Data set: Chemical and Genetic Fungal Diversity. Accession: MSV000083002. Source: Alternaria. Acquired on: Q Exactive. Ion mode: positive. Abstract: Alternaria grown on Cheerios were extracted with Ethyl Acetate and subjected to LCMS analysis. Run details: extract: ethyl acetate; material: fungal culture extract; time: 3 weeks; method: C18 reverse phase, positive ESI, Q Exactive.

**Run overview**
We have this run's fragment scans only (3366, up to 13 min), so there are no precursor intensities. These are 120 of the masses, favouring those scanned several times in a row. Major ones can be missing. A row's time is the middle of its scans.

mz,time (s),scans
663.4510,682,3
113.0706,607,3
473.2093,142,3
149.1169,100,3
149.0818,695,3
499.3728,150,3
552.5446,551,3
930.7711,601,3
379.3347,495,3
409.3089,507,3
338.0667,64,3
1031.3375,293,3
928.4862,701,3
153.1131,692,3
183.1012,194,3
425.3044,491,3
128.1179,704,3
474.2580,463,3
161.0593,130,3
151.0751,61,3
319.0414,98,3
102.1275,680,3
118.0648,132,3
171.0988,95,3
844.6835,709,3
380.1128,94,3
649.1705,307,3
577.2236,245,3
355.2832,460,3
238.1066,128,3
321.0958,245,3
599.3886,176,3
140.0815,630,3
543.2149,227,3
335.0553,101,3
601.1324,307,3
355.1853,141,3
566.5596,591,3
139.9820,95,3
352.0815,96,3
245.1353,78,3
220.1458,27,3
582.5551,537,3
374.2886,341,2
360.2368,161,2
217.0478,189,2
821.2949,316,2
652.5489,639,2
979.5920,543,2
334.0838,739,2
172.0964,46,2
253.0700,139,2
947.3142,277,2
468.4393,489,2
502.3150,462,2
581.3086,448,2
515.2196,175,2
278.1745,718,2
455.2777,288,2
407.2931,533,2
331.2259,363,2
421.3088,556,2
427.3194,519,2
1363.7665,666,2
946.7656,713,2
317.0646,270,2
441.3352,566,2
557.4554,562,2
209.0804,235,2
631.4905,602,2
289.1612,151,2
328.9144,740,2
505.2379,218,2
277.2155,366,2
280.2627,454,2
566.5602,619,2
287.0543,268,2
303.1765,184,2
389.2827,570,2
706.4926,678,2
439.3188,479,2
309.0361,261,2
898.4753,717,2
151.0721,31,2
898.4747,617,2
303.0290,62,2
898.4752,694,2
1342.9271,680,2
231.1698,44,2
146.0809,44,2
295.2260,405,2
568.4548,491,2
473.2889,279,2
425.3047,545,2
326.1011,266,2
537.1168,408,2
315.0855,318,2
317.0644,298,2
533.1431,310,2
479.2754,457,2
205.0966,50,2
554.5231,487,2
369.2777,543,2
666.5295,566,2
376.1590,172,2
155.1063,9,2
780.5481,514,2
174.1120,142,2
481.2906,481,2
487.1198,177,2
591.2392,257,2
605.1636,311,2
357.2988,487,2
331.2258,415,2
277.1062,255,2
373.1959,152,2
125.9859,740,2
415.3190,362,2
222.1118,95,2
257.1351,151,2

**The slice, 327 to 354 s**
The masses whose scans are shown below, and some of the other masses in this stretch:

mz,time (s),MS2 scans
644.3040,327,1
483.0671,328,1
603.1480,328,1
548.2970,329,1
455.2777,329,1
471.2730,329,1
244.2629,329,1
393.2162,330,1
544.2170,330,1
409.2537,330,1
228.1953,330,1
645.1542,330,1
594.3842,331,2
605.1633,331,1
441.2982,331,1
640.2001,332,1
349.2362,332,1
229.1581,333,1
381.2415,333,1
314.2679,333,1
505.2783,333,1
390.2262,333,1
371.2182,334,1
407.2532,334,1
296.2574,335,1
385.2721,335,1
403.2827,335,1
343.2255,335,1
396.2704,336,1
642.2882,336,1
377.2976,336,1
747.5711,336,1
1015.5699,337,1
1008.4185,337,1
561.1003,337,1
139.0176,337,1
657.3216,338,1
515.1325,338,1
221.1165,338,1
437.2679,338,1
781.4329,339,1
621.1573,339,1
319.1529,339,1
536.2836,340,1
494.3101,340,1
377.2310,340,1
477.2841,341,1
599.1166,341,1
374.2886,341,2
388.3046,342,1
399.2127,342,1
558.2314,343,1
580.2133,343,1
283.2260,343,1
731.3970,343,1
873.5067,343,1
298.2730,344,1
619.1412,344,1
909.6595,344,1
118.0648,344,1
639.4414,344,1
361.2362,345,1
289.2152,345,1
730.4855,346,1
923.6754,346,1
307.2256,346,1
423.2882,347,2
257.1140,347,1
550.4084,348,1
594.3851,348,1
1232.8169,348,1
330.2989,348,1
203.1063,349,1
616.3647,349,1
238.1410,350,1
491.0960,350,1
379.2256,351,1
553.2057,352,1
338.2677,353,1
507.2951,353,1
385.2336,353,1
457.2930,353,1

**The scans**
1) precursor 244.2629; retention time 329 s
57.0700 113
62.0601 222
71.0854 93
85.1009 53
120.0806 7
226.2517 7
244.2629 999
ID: Ion C15H34NO+, likely [M+H]+ of C15H33NO; structure open. Confidence 0.99.
Assigned peaks: 244.2629 = C15H34NO+ (precursor); 85.1009 = C6H13+ (C9H21NO lost); 71.0854 = C5H11+ (C10H23NO lost); 62.0601 = C2H8NO+ (C13H26 lost); 57.0700 = C4H9+ (C11H25NO lost)
Ranked candidates for C15H33NO [M+H]+: 16% 2-(tridecan-2-ylamino)ethanol, CCCCCCCCCCCC(C)NCCO; 84% something else

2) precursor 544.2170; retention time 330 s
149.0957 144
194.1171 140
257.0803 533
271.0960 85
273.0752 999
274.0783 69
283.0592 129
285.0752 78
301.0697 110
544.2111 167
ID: Tentative composition C28H34NO10+. Confidence 0.76.
Assigned peaks: 544.2111 = C28H34NO10+ (precursor); 301.0697 = C16H13O6+; 285.0752 = C16H13O5+; 283.0592 = C16H11O5+; 273.0752 = C15H13O5+; 271.0960 = C16H15O4+; 257.0803 = C15H13O4+; 194.1171 = C11H16NO2+; 149.0957 = C10H13O+

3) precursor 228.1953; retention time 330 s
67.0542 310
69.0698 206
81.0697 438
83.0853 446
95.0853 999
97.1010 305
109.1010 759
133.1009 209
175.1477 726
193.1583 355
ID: Ion formula C13H26NO2+; adduct and structure open. Confidence 1.00. Class: Fatty Acyls.
Assigned peaks: 193.1583 = C13H21O+ (H2O + NH3 lost); 175.1477 = C13H19+ (2 H2O + NH3 lost); 133.1009 = C10H13+; 109.1010 = C8H13+ (C5H13NO2 lost); 97.1010 = C7H13+ (C6H13NO2 lost); 95.0853 = C7H11+ (C6H15NO2 lost); 83.0853 = C6H11+ (C7H15NO2 lost); 81.0697 = C6H9+ (C7H17NO2 lost); 69.0698 = C5H9+ (C8H17NO2 lost); 67.0542 = C5H7+ (C8H19NO2 lost)

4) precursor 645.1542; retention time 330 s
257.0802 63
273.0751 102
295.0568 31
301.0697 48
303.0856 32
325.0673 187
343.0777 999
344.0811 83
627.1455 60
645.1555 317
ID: Ion C32H30NaO13+, likely [M+Na]+ of C32H30O13; structure open. Another ion of the same compound would help confirm this. Confidence 0.82.
Assigned peaks: 645.1555 = C32H30NaO13+ (precursor); 627.1455 = C32H28NaO12+ (H2O lost); 343.0777 = C16H16NaO7+; 325.0673 = C16H14NaO6+; 301.0697 = C16H13O6+; 273.0751 = C15H13O5+; 257.0802 = C15H13O4+

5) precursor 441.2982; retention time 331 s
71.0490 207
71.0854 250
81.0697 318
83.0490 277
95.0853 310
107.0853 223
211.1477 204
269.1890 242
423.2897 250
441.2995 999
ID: Ion formula C28H41O4+; adduct and structure open. Confidence 0.94.
Assigned peaks: 441.2995 = C28H41O4+ (precursor); 269.1890 = C19H25O+ (C9H16O3 lost); 211.1477 = C16H19+; 107.0853 = C8H11+; 95.0853 = C7H11+; 83.0490 = C5H7O+; 81.0697 = C6H9+; 71.0854 = C5H11+; 71.0490 = C4H7O+

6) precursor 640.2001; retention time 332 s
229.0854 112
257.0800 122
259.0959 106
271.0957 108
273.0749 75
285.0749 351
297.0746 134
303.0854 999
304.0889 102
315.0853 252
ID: Appears at about the same time as scan 4, and the two masses fit one molecule, C32H30O13, as [M+Na]+ there and [M+NH4]+ here. The ion is then C32H34NO13+.
Assigned peaks: 315.0853 = C17H15O6+; 303.0854 = C16H15O6+; 297.0746 = C17H13O5+; 285.0749 = C16H13O5+; 273.0749 = C15H13O5+; 271.0957 = C16H15O4+; 259.0959 = C15H15O4+; 257.0800 = C15H13O4+; 229.0854 = C14H13O3+

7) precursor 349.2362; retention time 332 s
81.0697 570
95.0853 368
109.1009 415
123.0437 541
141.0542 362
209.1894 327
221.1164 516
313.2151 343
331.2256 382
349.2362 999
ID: Ion C21H33O4+, likely [M+H]+ of C21H32O4; structure open. Confidence 0.81. Class: Prenol lipids.
Assigned peaks: 349.2362 = C21H33O4+ (precursor); 331.2256 = C21H31O3+ (H2O lost); 313.2151 = C21H29O2+ (2 H2O lost); 221.1164 = C13H17O3+ (C8H16O lost); 209.1894 = C14H25O+ (C7H8O3 lost); 141.0542 = C7H9O3+; 123.0437 = C7H7O2+; 109.1009 = C8H13+; 95.0853 = C7H11+; 81.0697 = C6H9+

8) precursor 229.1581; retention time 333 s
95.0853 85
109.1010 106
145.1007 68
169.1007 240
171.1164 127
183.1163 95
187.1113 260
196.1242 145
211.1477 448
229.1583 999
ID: Ion formula C16H21O+; adduct and structure open. Confidence 1.00.
Assigned peaks: 229.1583 = C16H21O+ (precursor); 211.1477 = C16H19+ (H2O lost); 196.1242 = C15H16+•; 187.1113 = C13H15O+ (C3H6 lost); 183.1163 = C14H15+ (C2H6O lost); 171.1164 = C13H15+ (C3H6O lost); 169.1007 = C13H13+ (C3H8O lost); 145.1007 = C11H13+ (C5H8O lost); 109.1010 = C8H13+ (C8H8O lost); 95.0853 = C7H11+ (C9H10O lost)

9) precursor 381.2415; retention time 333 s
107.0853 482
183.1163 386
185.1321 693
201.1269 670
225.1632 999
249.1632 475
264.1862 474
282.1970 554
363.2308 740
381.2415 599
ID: Ion formula C25H33O3+; adduct and structure open. Confidence 0.99.
Assigned peaks: 381.2415 = C25H33O3+ (precursor); 363.2308 = C25H31O2+ (H2O lost); 282.1970 = C20H26O+•; 264.1862 = C20H24+•; 249.1632 = C19H21+ (C6H12O3 lost); 225.1632 = C17H21+ (C8H12O3 lost); 201.1269 = C14H17O+ (C11H16O2 lost); 185.1321 = C14H17+ (C11H16O3 lost); 183.1163 = C14H15+ (C11H18O3 lost); 107.0853 = C8H11+

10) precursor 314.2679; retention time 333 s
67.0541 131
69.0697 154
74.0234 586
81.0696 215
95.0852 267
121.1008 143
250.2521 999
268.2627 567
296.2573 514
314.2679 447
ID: Ion formula C18H36NO3+; adduct and structure open. Confidence 1.00.
Assigned peaks: 314.2679 = C18H36NO3+ (precursor); 296.2573 = C18H34NO2+ (H2O lost); 268.2627 = C17H34NO+ (CH2O2 lost); 250.2521 = C17H32N+ (CH2O2 + H2O lost); 121.1008 = C9H13+; 95.0852 = C7H11+; 81.0696 = C6H9+; 74.0234 = C2H4NO2+; 69.0697 = C5H9+; 67.0541 = C5H7+

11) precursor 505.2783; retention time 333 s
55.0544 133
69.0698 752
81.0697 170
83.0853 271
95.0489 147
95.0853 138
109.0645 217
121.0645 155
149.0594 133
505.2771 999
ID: Tentative composition C28H41O8+. Confidence 0.63.
Assigned peaks: 505.2771 = C28H41O8+ (precursor); 149.0594 = C9H9O2+; 121.0645 = C8H9O+; 109.0645 = C7H9O+; 95.0853 = C7H11+; 95.0489 = C6H7O+; 83.0853 = C6H11+; 81.0697 = C6H9+; 69.0698 = C5H9+; 55.0544 = C4H7+

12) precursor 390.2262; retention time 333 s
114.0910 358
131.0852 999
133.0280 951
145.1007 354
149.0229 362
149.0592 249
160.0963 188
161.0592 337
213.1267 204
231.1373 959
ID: Ion formula C22H32NO5+; adduct and structure open. Confidence 1.00. Class: Naphthofurans.
Assigned peaks: 231.1373 = C15H19O2+ (C7H13NO3 lost); 213.1267 = C15H17O+ (C7H15NO4 lost); 161.0592 = C10H9O2+; 160.0963 = C7H14NO3+; 149.0592 = C9H9O2+; 149.0229 = C8H5O3+; 145.1007 = C11H13+; 133.0280 = C8H5O2+; 131.0852 = C10H11+; 114.0910 = C6H12NO+

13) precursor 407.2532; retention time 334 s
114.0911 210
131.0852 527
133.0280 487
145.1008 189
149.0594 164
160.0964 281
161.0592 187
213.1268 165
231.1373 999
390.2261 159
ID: [M+NH4]+ of C22H31NO5; best candidate, uncertain: Purpuride D, CC(=O)NC(C(=O)OC1CCC(C)(C)C2C=CC3=C(COC3=O)C12C)C(C)C. Confidence 0.67.
Assigned peaks: 390.2261 = C22H32NO5+ (NH3 lost); 231.1373 = C15H19O2+ (C7H16N2O3 lost); 213.1268 = C15H17O+ (C7H18N2O4 lost); 161.0592 = C10H9O2+; 160.0964 = C7H14NO3+; 149.0594 = C9H9O2+; 145.1008 = C11H13+; 133.0280 = C8H5O2+; 131.0852 = C10H11+; 114.0911 = C6H12NO+
Ranked candidates for C22H31NO5 [M+NH4]+: 67% Purpuride D, CC(=O)NC(C(=O)OC1CCC(C)(C)C2C=CC3=C(COC3=O)C12C)C(C)C; 33% something else

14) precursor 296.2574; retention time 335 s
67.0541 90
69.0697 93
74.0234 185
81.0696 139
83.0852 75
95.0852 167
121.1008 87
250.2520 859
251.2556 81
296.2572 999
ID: Ion formula C18H34NO2+; adduct and structure open. Confidence 0.99.
Assigned peaks: 296.2572 = C18H34NO2+ (precursor); 250.2520 = C17H32N+ (CH2O2 lost); 121.1008 = C9H13+ (C9H21NO2 lost); 95.0852 = C7H11+; 83.0852 = C6H11+; 81.0696 = C6H9+; 74.0234 = C2H4NO2+; 69.0697 = C5H9+; 67.0541 = C5H7+

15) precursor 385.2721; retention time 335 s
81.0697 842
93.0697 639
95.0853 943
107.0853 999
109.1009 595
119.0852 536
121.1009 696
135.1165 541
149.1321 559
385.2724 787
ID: Ion formula C25H37O3+; adduct and structure open. Confidence 1.00.
Assigned peaks: 385.2724 = C25H37O3+ (precursor); 149.1321 = C11H17+; 135.1165 = C10H15+; 121.1009 = C9H13+; 119.0852 = C9H11+; 109.1009 = C8H13+; 107.0853 = C8H11+; 95.0853 = C7H11+; 93.0697 = C7H9+; 81.0697 = C6H9+

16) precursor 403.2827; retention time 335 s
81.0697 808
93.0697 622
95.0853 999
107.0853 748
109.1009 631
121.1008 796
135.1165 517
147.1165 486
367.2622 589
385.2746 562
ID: [M+H]+ of C25H38O4; best candidate, uncertain: terpestacin, CC1=CCC2(C)C(=O)C(O)=C(C(C)CO)C2CC=C(C)C(O)CCC(C)=CCC1. Confidence 0.51.
Assigned peaks: 367.2622 = C25H35O2+ (2 H2O lost); 147.1165 = C11H15+; 135.1165 = C10H15+; 121.1008 = C9H13+; 109.1009 = C8H13+; 107.0853 = C8H11+; 95.0853 = C7H11+; 93.0697 = C7H9+; 81.0697 = C6H9+
Ranked candidates for C25H38O4 [M+H]+: 51% terpestacin, CC1=CCC2(C)C(=O)C(O)=C(C(C)CO)C2CC=C(C)C(O)CCC(C)=CCC1; 49% something else

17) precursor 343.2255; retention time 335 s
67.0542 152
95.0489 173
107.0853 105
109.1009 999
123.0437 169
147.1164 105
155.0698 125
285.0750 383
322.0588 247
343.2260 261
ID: Ion formula C22H31O3+; adduct and structure open. Confidence 1.00.
Assigned peaks: 343.2260 = C22H31O3+ (precursor); 155.0698 = C8H11O3+ (C14H20 lost); 147.1164 = C11H15+ (C11H16O3 lost); 123.0437 = C7H7O2+; 109.1009 = C8H13+; 107.0853 = C8H11+; 95.0489 = C6H7O+; 67.0542 = C5H7+

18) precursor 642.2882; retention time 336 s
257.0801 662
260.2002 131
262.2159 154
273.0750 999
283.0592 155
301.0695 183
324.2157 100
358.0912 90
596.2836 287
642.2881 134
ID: Mass differences fit CH2O2 to 596.2836. Candidate ion formulas, none certain: C34H44NO11+, score 0.79. If C34H44NO11+: fragments: 596.2836 C33H42NO9+, 358.0912 C18H16NO7+, 324.2157 C18H30NO4+, 301.0695 C16H13O6+, 283.0592 C16H11O5+, 273.0750 C15H13O5+, 262.2159 C17H28NO+, 260.2002 C17H26NO+, 257.0801 C15H13O4+.

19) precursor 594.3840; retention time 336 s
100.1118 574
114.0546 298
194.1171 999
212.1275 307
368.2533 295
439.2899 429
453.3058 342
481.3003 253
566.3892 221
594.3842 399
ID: Ion C30H52N5O7+, likely [M+H]+ of C30H51N5O7; structure open. Confidence 1.00. Class: Peptidomimetics.
Assigned peaks: 594.3842 = C30H52N5O7+ (precursor); 566.3892 = C29H52N5O6+ (CO lost); 481.3003 = C24H41N4O6+ (C6H11NO lost); 453.3058 = C23H41N4O5+ (C7H11NO2 lost); 439.2899 = C22H39N4O5+ (C8H13NO2 lost); 368.2533 = C19H34N3O4+; 212.1275 = C11H18NO3+; 194.1171 = C11H16NO2+; 114.0546 = C5H8NO2+; 100.1118 = C6H14N+
Ranked candidates for C30H51N5O7 [M+H]+: 10% Destruxin B, CCC(C)C1N=C(O)C2CCCN2C(=O)C(CC(C)C)OC(=O)CCN=C(O)C(C)N(C)C(=O)C(C(C)C)N(C)C1=O; 5% Bursaphelocide-B, CCC(C)C1N=C(O)C2CCCN2C(=O)C(C(C)CC)OC(=O)CCN=C(O)C(C)N(C)C(=O)C(C(C)C)N(C)C1=O; 85% something else

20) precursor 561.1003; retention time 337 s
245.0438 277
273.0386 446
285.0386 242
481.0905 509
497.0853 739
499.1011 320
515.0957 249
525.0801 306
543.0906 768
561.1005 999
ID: Ion C29H21O12+, likely [M+H]+ of C29H20O12; structure open. Confidence 0.98.
Assigned peaks: 561.1005 = C29H21O12+ (precursor); 543.0906 = C29H19O11+ (H2O lost); 525.0801 = C29H17O10+ (2 H2O lost); 515.0957 = C28H19O10+ (CH2O2 lost); 499.1011 = C28H19O9+ (CH2O3 lost); 497.0853 = C28H17O9+ (CH2O2 + H2O lost); 481.0905 = C28H17O8+ (CH4O4 lost); 285.0386 = C15H9O6+; 273.0386 = C14H9O6+; 245.0438 = C13H9O5+
Ranked candidates for C29H20O12 [M+H]+: 13% Alternarlactone B, COc1cc(O)c2c(c1)C1=CC(=O)C3(O)Oc4c(O)cc5oc(=O)c6c(O)cc(OC)cc6c5c4C3C1(C)OC2=O; 10% Verrulactone E, COc1cc(O)c2c(c1)C1=CC(=O)C3(O)c4c(OC)cc(O)c5c(=O)oc6cc(O)c(O)c(c6c45)C3C1(C)OC2=O; 77% something else

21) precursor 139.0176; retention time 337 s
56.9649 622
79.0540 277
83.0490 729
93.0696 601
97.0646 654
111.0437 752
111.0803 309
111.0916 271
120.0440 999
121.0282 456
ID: Reads as calcium adduct ion (CaC4H7N2O+). A better scan would help confirm this. Confidence 0.77.

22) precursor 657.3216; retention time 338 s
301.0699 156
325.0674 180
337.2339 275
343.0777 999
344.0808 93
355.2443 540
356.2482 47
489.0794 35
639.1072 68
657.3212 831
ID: Candidate ion formulas, none certain: C34H50NaO11+, score 0.10.

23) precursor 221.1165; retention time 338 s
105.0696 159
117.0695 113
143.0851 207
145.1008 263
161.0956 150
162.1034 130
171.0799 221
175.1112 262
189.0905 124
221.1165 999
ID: Ion C13H17O3+, likely [M+H]+ of C13H16O3; structure open. Confidence 0.76.
Assigned peaks: 221.1165 = C13H17O3+ (precursor); 189.0905 = C12H13O2+ (CH4O lost); 175.1112 = C12H15O+ (CH2O2 lost); 171.0799 = C12H11O+; 162.1034 = C11H14O+•; 161.0956 = C11H13O+ (C2H4O2 lost); 145.1008 = C11H13+ (C2H4O3 lost); 143.0851 = C11H11+ (C2H6O3 lost); 117.0695 = C9H9+ (C4H8O3 lost); 105.0696 = C8H9+ (C5H8O3 lost)

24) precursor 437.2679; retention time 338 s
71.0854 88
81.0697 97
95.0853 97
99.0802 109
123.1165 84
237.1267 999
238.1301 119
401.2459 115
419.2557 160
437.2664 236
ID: Tentative composition C28H37O4+. Confidence 0.61.
Assigned peaks: 437.2664 = C28H37O4+ (precursor); 419.2557 = C28H35O3+ (H2O lost); 401.2459 = C28H33O2+ (2 H2O lost); 237.1267 = C17H17O+; 123.1165 = C9H15+; 99.0802 = C6H11O+; 95.0853 = C7H11+; 81.0697 = C6H9+; 71.0854 = C5H11+

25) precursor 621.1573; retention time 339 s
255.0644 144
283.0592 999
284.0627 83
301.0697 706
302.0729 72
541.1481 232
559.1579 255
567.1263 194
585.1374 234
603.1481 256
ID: Ion C32H29O13+, likely [M+H]+ of C32H28O13; structure open. Confidence 0.94.
Assigned peaks: 603.1481 = C32H27O12+ (H2O lost); 585.1374 = C32H25O11+ (2 H2O lost); 567.1263 = C32H23O10+ (3 H2O lost); 559.1579 = C31H27O10+ (CH2O3 lost); 541.1481 = C31H25O9+ (CH4O4 lost); 301.0697 = C16H13O6+; 283.0592 = C16H11O5+; 255.0644 = C15H11O4+

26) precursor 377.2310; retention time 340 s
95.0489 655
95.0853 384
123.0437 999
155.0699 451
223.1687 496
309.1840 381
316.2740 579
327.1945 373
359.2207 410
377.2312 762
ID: Ion formula C22H33O5+; adduct and structure open. Confidence 1.00.
Assigned peaks: 377.2312 = C22H33O5+ (precursor); 359.2207 = C22H31O4+ (H2O lost); 327.1945 = C21H27O3+; 309.1840 = C21H25O2+; 223.1687 = C14H23O2+ (C8H10O3 lost); 155.0699 = C8H11O3+; 123.0437 = C7H7O2+; 95.0853 = C7H11+; 95.0489 = C6H7O+

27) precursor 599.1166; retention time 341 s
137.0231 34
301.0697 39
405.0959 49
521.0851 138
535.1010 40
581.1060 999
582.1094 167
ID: Ion C32H23O12+, likely [M+H]+ of C32H22O12; structure open. Confidence 0.95.
Assigned peaks: 581.1060 = C32H21O11+ (H2O lost); 535.1010 = C31H19O9+ (CH2O2 + H2O lost); 521.0851 = C30H17O9+ (C2H6O3 lost); 405.0959 = C23H17O7+ (C9H6O5 lost)

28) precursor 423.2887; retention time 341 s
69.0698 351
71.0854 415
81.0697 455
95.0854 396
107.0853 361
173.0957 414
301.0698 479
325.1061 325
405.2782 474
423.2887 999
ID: Ion formula C28H39O3+; adduct and structure open. Confidence 0.99.
Assigned peaks: 423.2887 = C28H39O3+ (precursor); 405.2782 = C28H37O2+ (H2O lost); 173.0957 = C12H13O+; 107.0853 = C8H11+; 95.0854 = C7H11+; 81.0697 = C6H9+; 71.0854 = C5H11+; 69.0698 = C5H9+

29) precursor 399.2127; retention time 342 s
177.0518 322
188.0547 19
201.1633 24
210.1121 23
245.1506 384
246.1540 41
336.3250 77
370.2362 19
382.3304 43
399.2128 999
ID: Ion C22H32NaO5+, likely [M+Na]+ of C22H32O5; structure open. Confidence 0.92.
Assigned peaks: 399.2128 = C22H32NaO5+ (precursor); 245.1506 = C14H22NaO2+ (C8H10O3 lost); 201.1633 = C15H21+ (C7H11NaO5 lost); 177.0518 = C8H10NaO3+

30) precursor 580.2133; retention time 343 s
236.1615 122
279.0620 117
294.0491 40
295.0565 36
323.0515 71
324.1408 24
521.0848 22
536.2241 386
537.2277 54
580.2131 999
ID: Ion C29H35NNaO10+, likely [M+Na]+ of C29H35NO10; structure open. Another ion of the same compound would help confirm this. Confidence 0.77.
Assigned peaks: 580.2131 = C29H35NNaO10+ (precursor); 536.2241 = C28H35NNaO8+ (CO2 lost); 324.1408 = C14H23NNaO6+; 323.0515 = C16H12NaO6+; 295.0565 = C15H12NaO5+; 294.0491 = C15H11NaO5+•; 279.0620 = C15H12NaO4+; 236.1615 = C12H23NNaO2+

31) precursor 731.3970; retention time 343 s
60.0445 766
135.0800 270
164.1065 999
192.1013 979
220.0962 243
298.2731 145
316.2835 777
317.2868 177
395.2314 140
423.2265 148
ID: Small ions: 164.1065 C10H14NO+, 135.0800 C9H11O+, 60.0445 C2H6NO+.

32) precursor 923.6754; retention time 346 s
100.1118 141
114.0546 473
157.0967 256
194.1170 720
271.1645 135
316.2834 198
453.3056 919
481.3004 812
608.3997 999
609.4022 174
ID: Small ions: 157.0967 C7H13N2O2+, 114.0546 C5H8NO2+, 100.1118 C6H14N+.

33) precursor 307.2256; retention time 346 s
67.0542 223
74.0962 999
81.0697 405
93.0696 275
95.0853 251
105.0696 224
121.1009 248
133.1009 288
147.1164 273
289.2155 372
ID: Ion formula C19H31O3+; adduct and structure open. Confidence 1.00.
Assigned peaks: 289.2155 = C19H29O2+ (H2O lost); 147.1164 = C11H15+ (C8H16O3 lost); 133.1009 = C10H13+ (C9H18O3 lost); 121.1009 = C9H13+ (C10H18O3 lost); 105.0696 = C8H9+; 95.0853 = C7H11+; 93.0696 = C7H9+; 81.0697 = C6H9+; 67.0542 = C5H7+

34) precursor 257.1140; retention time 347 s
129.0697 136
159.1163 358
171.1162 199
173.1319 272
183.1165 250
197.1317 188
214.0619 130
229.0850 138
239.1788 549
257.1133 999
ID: Ion C14H18NaO3+, likely [M+Na]+ of C14H18O3; structure open. Confidence 0.79.
Assigned peaks: 257.1133 = C14H18NaO3+ (precursor); 183.1165 = C14H15+; 173.1319 = C13H17+ (CHNaO3 lost); 171.1162 = C13H15+ (CH3NaO3 lost); 159.1163 = C12H15+ (C2H3NaO3 lost); 129.0697 = C10H9+ (C4H9NaO3 lost)
Ranked candidates for C14H18O3 [M+Na]+: 28% Stiripentol, CC(C)(C)C(O)C=Cc1ccc2c(c1)OCO2; 72% something else

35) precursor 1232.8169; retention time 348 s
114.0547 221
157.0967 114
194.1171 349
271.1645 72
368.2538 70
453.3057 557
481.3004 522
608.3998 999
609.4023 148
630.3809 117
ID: Ion C62H110N11O14+, likely [2M+NH4]+ of C31H53N5O7; structure open. Confidence 0.92. Class: Peptidomimetics. Another ion of the same compound would help confirm this.
Assigned peaks: 271.1645 = C13H23N2O4+; 194.1171 = C11H16NO2+; 157.0967 = C7H13N2O2+; 114.0547 = C5H8NO2+

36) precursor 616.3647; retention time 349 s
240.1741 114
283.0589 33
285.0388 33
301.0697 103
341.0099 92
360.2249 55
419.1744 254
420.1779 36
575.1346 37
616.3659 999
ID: Tentative composition C30H51N5NaO7+. A better scan would help confirm this. Confidence 0.62.
Assigned peaks: 616.3659 = C30H51N5NaO7+ (precursor); 360.2249 = C18H31N3NaO3+; 285.0388 = C15H9O6+; 240.1741 = C17H22N+

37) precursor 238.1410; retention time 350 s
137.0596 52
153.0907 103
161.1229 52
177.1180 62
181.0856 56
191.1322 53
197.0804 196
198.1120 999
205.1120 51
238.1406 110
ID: Unassigned.

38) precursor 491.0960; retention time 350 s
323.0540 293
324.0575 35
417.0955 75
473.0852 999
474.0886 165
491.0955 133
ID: Ion formula C26H19O10+; adduct and structure open. Confidence 0.94.
Assigned peaks: 491.0955 = C26H19O10+ (precursor); 473.0852 = C26H17O9+ (H2O lost); 417.0955 = C24H17O7+ (C2H2O3 lost); 323.0540 = C18H11O6+ (C8H8O4 lost)

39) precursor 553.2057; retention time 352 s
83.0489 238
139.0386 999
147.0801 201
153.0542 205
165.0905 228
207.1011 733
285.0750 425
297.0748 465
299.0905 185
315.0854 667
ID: Tentative composition C30H33O10+. Confidence 0.81.
Assigned peaks: 315.0854 = C17H15O6+; 299.0905 = C17H15O5+; 297.0748 = C17H13O5+; 285.0750 = C16H13O5+; 207.1011 = C12H15O3+; 165.0905 = C10H13O2+; 153.0542 = C8H9O3+; 147.0801 = C10H11O+; 139.0386 = C7H7O3+; 83.0489 = C5H7O+

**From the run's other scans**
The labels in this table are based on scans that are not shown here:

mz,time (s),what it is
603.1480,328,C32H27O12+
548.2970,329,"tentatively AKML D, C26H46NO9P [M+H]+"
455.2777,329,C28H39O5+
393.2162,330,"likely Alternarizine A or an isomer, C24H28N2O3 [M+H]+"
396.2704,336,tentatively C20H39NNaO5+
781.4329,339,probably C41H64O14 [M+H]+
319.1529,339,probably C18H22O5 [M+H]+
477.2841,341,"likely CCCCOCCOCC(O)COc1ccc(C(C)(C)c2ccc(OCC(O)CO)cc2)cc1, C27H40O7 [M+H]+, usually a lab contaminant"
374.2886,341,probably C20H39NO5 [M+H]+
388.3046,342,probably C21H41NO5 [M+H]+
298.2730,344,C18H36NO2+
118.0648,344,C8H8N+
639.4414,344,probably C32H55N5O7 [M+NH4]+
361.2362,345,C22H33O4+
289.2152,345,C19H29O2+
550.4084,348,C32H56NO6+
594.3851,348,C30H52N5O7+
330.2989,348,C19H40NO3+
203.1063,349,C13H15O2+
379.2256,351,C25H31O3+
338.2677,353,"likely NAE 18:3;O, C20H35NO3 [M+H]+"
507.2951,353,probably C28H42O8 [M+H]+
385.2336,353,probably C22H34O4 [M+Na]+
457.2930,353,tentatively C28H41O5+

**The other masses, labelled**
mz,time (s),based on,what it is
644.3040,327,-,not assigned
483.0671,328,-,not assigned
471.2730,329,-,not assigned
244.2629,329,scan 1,probably C15H33NO [M+H]+
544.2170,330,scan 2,tentatively C28H34NO10+
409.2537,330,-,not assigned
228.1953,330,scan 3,C13H26NO2+
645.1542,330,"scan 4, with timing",probably [M+Na]+ of the molecule that gives 640.2001 (C32H30O13)
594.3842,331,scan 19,probably C30H51N5O7 [M+H]+
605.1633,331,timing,probably [M+H-H2O]+ of the molecule that gives 640.2001 (C32H30O13)
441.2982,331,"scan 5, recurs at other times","C28H41O4+ (perhaps background, or a peak's tail)"
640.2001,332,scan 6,probably C32H30O13 [M+NH4]+
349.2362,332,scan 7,probably C21H32O4 [M+H]+
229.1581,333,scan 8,C16H21O+
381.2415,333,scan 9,C25H33O3+
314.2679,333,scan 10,C18H36NO3+
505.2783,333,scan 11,tentatively C28H41O8+
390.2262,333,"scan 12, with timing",probably [M+H]+ of the molecule that gives 407.2532 (tentatively Purpuride D)
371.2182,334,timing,probably [M+Na]+ of the molecule that gives 349.2362 (C21H32O4)
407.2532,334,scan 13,"tentatively Purpuride D, C22H31NO5 [M+NH4]+"
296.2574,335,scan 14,C18H34NO2+
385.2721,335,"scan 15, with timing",probably [M+H-H2O]+ of the molecule that gives 403.2827 (tentatively terpestacin)
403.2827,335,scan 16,"tentatively terpestacin, C25H38O4 [M+H]+"
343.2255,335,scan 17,C22H31O3+
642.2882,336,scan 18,not assigned
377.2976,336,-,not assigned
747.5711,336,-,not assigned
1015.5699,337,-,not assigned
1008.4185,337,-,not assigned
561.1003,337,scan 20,probably C29H20O12 [M+H]+
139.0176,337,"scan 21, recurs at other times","probably a calcium adduct ion (perhaps background, or a peak's tail)"
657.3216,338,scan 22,not assigned
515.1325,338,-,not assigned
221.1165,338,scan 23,probably C13H16O3 [M+H]+
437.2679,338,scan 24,tentatively C28H37O4+
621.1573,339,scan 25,probably C32H28O13 [M+H]+
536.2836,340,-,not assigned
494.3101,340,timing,"probably [M+NH4]+ of the molecule that gives 477.2841 (C27H40O7), usually a lab contaminant"
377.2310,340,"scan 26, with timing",probably [M+H]+ of the molecule that gives 399.2127 (C22H32O5)
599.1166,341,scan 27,probably C32H22O12 [M+H]+
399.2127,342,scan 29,probably C22H32O5 [M+Na]+
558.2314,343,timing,probably [M+H]+ of the molecule that gives 580.2133 (C29H35NO10)
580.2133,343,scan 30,probably C29H35NO10 [M+Na]+
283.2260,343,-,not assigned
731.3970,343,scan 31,not assigned
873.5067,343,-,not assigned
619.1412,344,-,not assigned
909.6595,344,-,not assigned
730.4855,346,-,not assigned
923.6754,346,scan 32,not assigned
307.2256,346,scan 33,C19H31O3+
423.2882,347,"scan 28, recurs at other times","C28H39O3+ (perhaps background, or a peak's tail)"
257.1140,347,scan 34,probably C14H18O3 [M+Na]+
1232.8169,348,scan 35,probably C31H53N5O7 [2M+NH4]+
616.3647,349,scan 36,tentatively C30H51N5NaO7+
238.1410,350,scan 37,not assigned
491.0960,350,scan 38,C26H19O10+
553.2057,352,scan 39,tentatively C30H33O10+

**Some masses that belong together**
- At 332 s, 3 masses probably come from one molecule, C32H30O13: 640.2001 [M+NH4]+, 645.1542 [M+Na]+ and 605.1633 [M+H-H2O]+.
- At 332 s, 2 masses probably come from one molecule, C21H32O4: 349.2362 [M+H]+ and 371.2182 [M+Na]+.
- At 334 s, 2 masses probably come from one molecule, tentatively Purpuride D (C22H31NO5): 407.2532 [M+NH4]+ and 390.2262 [M+H]+.
- At 335 s, 2 masses probably come from one molecule, tentatively terpestacin (C25H38O4): 403.2827 [M+H]+ and 385.2721 [M+H-H2O]+.
- At 341 s, 2 masses probably come from one molecule, likely CCCCOCCOCC(O)COc1ccc(C(C)(C)c2ccc(OCC(O)CO)cc2)cc1 (C27H40O7), usually a lab contaminant: 477.2841 [M+H]+ and 494.3101 [M+NH4]+.
- At 342 s, 2 masses probably come from one molecule, C22H32O5: 399.2127 [M+Na]+ and 377.2310 [M+H]+.
- At 343 s, 2 masses probably come from one molecule, C29H35NO10: 580.2133 [M+Na]+ and 558.2314 [M+H]+.